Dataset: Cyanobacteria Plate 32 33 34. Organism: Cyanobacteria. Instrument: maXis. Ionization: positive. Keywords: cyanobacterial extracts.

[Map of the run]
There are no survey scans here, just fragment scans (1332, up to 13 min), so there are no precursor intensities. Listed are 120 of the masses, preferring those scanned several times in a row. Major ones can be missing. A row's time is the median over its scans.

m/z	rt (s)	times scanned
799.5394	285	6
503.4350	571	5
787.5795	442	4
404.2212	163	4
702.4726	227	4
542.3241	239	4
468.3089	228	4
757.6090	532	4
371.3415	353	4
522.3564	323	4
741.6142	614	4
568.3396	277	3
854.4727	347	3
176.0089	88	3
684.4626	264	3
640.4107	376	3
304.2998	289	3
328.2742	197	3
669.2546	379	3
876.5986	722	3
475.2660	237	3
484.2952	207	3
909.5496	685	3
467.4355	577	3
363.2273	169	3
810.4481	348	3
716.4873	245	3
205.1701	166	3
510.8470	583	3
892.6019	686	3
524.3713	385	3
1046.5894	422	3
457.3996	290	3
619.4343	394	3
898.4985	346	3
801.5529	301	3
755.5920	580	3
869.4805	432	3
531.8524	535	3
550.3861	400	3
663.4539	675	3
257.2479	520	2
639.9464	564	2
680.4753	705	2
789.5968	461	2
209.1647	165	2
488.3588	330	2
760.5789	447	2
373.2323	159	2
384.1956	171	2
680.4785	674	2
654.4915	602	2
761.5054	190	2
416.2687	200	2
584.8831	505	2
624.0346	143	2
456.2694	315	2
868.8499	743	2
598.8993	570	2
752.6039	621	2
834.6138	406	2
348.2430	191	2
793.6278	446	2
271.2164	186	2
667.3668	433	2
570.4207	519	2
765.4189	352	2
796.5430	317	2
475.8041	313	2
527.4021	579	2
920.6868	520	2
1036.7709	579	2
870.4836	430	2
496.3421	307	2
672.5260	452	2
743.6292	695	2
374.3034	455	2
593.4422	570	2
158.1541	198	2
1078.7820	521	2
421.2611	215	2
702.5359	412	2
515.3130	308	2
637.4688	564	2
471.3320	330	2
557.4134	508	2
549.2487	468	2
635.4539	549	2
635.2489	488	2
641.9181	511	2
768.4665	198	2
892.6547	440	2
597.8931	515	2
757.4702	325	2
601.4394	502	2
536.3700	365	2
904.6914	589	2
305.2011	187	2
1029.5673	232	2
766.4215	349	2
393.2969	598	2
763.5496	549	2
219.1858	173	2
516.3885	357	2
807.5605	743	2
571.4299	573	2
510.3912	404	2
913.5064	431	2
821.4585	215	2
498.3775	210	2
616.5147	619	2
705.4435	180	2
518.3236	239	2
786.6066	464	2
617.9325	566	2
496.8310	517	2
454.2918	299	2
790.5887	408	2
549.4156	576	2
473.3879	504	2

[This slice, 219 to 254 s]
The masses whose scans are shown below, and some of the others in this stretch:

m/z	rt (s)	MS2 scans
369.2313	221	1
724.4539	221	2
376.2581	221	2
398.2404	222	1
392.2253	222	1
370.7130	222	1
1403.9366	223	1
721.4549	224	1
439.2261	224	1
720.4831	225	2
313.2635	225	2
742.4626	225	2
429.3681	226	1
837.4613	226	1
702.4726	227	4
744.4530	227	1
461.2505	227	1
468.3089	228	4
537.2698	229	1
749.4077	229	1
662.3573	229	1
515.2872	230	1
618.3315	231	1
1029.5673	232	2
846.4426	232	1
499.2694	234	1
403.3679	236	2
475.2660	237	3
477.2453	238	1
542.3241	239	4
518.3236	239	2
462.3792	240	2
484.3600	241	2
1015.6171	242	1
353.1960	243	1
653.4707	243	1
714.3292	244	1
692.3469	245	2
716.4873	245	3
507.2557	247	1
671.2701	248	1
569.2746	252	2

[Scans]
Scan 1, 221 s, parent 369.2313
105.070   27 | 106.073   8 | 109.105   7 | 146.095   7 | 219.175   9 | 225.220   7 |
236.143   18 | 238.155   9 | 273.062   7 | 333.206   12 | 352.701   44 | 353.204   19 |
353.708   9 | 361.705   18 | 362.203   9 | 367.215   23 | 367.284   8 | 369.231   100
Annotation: Ion formula probably C24H30N2Na+. This ion alone may not settle the call.

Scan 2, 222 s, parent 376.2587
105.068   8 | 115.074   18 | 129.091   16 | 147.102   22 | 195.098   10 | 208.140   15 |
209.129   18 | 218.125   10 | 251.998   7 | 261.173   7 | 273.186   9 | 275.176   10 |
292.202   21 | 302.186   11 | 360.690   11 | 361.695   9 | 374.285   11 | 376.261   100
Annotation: Composition C21H34N3O3+; not identified further. A better scan would help confirm this.

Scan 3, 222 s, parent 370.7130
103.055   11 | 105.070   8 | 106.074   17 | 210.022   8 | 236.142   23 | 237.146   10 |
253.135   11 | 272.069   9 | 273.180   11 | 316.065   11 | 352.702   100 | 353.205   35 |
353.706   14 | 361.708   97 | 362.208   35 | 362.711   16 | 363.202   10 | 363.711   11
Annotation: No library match. Formula: undetermined. Precursor loses H2O to 352.702. Fragments with one fitting formula: 105.070 C8H9+.

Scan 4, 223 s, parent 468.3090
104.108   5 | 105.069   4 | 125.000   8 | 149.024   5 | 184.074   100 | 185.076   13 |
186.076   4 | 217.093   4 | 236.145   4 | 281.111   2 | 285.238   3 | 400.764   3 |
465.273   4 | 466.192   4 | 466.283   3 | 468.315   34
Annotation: lysophosphatidylcholine; LPC 14:0; C22H46NO7P; [M+H]+.
Annotated peaks:
  m/z 104.108 C5H14NO+
  m/z 125.000 C2H6O4P+
  m/z 149.024 C8H5O3+
  m/z 184.074 C5H15NO4P+

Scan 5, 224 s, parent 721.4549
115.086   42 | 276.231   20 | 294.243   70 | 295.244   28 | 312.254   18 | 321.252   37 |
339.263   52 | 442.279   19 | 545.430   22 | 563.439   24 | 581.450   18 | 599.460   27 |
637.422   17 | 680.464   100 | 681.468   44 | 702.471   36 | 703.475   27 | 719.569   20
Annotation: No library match. Formula: undetermined. Fragments with one fitting formula: 115.086 C5H11N2O+.

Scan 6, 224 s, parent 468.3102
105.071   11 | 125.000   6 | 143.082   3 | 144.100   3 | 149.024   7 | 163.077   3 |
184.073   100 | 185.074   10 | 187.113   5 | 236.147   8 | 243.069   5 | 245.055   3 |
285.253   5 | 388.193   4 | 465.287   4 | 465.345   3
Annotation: Composition C22H47NO7P+; not identified further.
Annotated peaks:
  m/z 125.000 C2H6O4P+
  m/z 149.024 C8H5O3+
  m/z 184.073 C5H15NO4P+

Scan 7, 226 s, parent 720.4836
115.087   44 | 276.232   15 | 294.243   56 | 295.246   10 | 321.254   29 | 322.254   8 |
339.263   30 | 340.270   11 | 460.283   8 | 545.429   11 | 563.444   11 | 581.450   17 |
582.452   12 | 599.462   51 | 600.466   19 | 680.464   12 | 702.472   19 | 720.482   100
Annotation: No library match. Formula: undetermined. Precursor loses H2O to 702.472. Fragments with one fitting formula: 115.087 C5H11N2O+.

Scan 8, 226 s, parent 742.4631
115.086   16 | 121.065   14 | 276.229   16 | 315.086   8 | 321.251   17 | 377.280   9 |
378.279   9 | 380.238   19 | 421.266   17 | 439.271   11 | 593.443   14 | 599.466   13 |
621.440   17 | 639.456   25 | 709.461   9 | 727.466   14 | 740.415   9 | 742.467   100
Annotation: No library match. Formula: undetermined. Fragments with one fitting formula: 121.065 C8H9O+, 115.086 C5H11N2O+.

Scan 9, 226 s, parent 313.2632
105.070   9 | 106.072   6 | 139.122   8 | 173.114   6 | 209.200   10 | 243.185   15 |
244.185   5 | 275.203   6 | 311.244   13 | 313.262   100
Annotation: Ion formula probably C21H33N2+. A better scan would help confirm this.

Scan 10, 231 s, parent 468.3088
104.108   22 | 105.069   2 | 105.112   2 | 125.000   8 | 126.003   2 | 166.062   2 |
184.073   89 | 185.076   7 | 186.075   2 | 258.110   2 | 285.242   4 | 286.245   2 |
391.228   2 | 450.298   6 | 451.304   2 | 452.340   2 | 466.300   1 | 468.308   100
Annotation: lysophosphatidylcholine; LPC 14:0; C22H46NO7P; [M+H]+.
Annotated peaks:
  m/z 104.108 C5H14NO+
  m/z 125.000 C2H6O4P+
  m/z 184.073 C5H15NO4P+
  m/z 285.242 C17H33O3+
  m/z 450.298 C22H45NO6P+ (H2O lost)
  m/z 468.308 precursor

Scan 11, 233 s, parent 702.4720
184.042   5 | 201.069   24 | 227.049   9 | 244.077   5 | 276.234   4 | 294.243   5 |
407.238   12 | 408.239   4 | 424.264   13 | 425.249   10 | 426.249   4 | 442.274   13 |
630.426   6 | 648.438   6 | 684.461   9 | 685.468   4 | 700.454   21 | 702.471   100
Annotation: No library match. Formula: undetermined. Precursor loses H2O to 684.461.

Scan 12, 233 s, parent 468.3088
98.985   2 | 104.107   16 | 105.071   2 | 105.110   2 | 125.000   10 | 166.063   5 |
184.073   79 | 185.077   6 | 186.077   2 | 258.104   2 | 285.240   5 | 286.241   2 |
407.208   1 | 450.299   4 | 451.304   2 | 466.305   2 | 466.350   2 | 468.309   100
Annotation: [M+H]+ of LPC 14:0, C22H46NO7P (rule-based lipid annotation).
Annotated peaks:
  m/z 104.107 C5H14NO+
  m/z 125.000 C2H6O4P+
  m/z 166.063 C5H13NO3P+
  m/z 184.073 C5H15NO4P+
  m/z 450.299 C22H45NO6P+ (H2O lost)
  m/z 468.309 precursor

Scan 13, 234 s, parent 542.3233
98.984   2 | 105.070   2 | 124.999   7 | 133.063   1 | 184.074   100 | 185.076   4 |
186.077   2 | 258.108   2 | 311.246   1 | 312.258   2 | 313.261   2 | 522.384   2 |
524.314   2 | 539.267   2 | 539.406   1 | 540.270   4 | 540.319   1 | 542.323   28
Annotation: Composition C28H49NO7P+; not identified further.
Annotated peaks:
  m/z 124.999 C2H6O4P+
  m/z 184.074 C5H15NO4P+

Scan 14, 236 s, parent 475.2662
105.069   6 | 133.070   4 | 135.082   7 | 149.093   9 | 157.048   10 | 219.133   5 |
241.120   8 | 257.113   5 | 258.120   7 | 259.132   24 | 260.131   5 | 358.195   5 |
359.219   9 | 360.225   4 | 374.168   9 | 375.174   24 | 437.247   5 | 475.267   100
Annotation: Ion formula probably C25H40NaO7+. This ion alone may not settle the call.

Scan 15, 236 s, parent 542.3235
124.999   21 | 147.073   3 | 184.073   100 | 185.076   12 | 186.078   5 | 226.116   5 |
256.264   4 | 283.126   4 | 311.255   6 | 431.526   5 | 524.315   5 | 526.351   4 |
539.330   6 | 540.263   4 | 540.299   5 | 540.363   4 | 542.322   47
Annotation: Probably LPC 20:5, C28H48NO7P, as [M+H]+. A better scan would help confirm this.
Annotated peaks:
  m/z 184.073 C5H15NO4P+
  m/z 524.315 C28H47NO6P+ (H2O lost)
  m/z 542.322 precursor

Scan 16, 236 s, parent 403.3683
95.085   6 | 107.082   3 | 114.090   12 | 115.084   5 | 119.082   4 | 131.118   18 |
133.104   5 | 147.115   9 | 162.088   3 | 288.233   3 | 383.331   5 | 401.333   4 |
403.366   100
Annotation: Ion C26H47N2O+, likely [M+H]+ of C26H46N2O; structure open.

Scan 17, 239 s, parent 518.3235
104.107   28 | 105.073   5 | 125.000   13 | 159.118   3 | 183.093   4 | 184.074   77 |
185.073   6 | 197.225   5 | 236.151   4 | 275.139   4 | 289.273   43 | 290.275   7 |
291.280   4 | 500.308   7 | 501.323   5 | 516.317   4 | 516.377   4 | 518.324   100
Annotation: lysophosphatidylcholine; LPC 18:3; C26H48NO7P; [M+H]+.
Annotated peaks:
  m/z 104.107 C5H14NO+
  m/z 125.000 C2H6O4P+
  m/z 159.118 C12H15+
  m/z 184.074 C5H15NO4P+
  m/z 289.273 C17H37O3+
  m/z 518.324 precursor

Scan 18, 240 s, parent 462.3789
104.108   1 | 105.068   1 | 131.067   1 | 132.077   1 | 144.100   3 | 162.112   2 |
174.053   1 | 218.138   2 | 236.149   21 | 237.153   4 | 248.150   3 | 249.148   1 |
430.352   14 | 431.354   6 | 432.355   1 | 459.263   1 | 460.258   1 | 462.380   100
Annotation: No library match. Ranked ion formulas (unconfirmed): C25H52NO6+, score 0.62. Assuming C25H52NO6+: assigned product ions: 430.352 C24H48NO5+, 249.148 C15H21O3+, 248.150 C11H22NO5+, 236.149 C10H22NO5+, 218.138 C10H20NO4+, 162.112 C7H16NO3+. Precursor loses CH4O to 430.352.

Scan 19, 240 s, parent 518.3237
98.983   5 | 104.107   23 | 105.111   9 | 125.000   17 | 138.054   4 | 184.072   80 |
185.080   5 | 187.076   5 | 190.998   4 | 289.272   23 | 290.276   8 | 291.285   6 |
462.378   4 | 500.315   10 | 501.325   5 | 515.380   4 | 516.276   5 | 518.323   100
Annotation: lysophosphatidylcholine; LPC 18:3; C26H48NO7P; [M+H]+.
Annotated peaks:
  m/z 104.107 C5H14NO+
  m/z 125.000 C2H6O4P+
  m/z 187.076 C12H11O2+
  m/z 500.315 C26H47NO6P+ (H2O lost)
  m/z 518.323 precursor

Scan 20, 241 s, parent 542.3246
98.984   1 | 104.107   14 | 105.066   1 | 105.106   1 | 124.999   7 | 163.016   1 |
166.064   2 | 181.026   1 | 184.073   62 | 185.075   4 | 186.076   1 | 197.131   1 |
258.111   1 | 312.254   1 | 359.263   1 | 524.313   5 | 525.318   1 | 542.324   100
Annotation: LPC 20:5, C28H48NO7P, [M+H]+; lysophosphatidylcholine by its class-specific fragments.
Annotated peaks:
  m/z 104.107 C5H14NO+
  m/z 124.999 C2H6O4P+
  m/z 184.073 C5H15NO4P+
  m/z 524.313 C28H47NO6P+ (H2O lost)
  m/z 542.324 precursor

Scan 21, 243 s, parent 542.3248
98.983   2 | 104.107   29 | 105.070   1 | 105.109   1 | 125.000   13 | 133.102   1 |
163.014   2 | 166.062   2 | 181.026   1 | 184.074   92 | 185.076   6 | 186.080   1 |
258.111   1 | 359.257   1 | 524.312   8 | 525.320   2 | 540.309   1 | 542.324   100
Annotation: lysophosphatidylcholine; LPC 20:5; C28H48NO7P; [M+H]+.
Annotated peaks:
  m/z 104.107 C5H14NO+
  m/z 125.000 C2H6O4P+
  m/z 184.074 C5H15NO4P+
  m/z 524.312 C28H47NO6P+ (H2O lost)
  m/z 542.324 precursor

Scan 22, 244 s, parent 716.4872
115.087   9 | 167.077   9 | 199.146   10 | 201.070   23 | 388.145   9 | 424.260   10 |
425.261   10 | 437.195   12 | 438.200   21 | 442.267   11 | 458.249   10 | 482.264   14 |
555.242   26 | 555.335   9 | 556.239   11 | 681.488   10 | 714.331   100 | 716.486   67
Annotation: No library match. Formula: undetermined. Fragments with one fitting formula: 115.087 C5H11N2O+.

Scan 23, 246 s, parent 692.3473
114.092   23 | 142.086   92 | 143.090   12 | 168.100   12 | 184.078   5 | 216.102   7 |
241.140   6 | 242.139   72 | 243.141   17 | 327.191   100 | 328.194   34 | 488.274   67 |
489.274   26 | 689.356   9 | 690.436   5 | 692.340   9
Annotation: Ion formula probably C37H50N5O6S+. This ion alone may not settle the call.
Annotated peaks:
  m/z 114.092 C6H12NO+
  m/z 142.086 C7H12NO2+
  m/z 168.100 C7H12N4O+•
  m/z 184.078 C9H14NOS+
  m/z 216.102 C13H14NO2+
  m/z 241.140 C8H21N2O6+
  m/z 327.191 C16H27N2O5+
  m/z 692.340 precursor

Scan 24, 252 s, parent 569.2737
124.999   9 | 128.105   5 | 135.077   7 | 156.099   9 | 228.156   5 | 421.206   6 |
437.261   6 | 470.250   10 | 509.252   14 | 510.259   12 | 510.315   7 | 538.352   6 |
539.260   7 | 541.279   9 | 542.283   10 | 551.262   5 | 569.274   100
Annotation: Ion formula probably C33H37N4O5+. A better scan would help confirm this.

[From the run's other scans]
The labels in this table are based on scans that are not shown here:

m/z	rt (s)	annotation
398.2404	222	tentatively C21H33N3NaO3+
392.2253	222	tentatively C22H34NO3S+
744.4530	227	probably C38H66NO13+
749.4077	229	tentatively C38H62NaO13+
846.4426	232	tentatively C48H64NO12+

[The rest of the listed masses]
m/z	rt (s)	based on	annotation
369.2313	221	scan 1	tentatively C24H30N2Na+
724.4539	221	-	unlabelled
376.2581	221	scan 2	probably C21H34N3O3+
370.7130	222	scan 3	unlabelled
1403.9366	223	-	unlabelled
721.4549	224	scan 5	unlabelled
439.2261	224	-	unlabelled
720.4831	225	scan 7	unlabelled
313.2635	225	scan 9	tentatively C21H33N2+
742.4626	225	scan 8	unlabelled
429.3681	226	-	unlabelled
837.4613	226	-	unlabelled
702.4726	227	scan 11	unlabelled
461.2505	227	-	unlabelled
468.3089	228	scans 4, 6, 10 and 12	LPC 14:0, C22H46NO7P [M+H]+
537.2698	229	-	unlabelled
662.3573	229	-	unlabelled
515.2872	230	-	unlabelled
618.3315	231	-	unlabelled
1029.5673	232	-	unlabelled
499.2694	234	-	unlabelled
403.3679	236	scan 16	probably C26H46N2O [M+H]+
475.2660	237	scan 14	tentatively C25H40NaO7+
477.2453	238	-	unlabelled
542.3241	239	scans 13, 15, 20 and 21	likely LPC 20:5, C28H48NO7P [M+H]+
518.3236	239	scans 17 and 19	LPC 18:3, C26H48NO7P [M+H]+
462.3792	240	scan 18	unlabelled
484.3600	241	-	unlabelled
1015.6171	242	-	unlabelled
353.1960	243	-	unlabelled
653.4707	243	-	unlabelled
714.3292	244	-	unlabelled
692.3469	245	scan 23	tentatively C37H50N5O6S+
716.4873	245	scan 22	unlabelled
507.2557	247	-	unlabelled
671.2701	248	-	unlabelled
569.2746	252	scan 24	tentatively C33H37N4O5+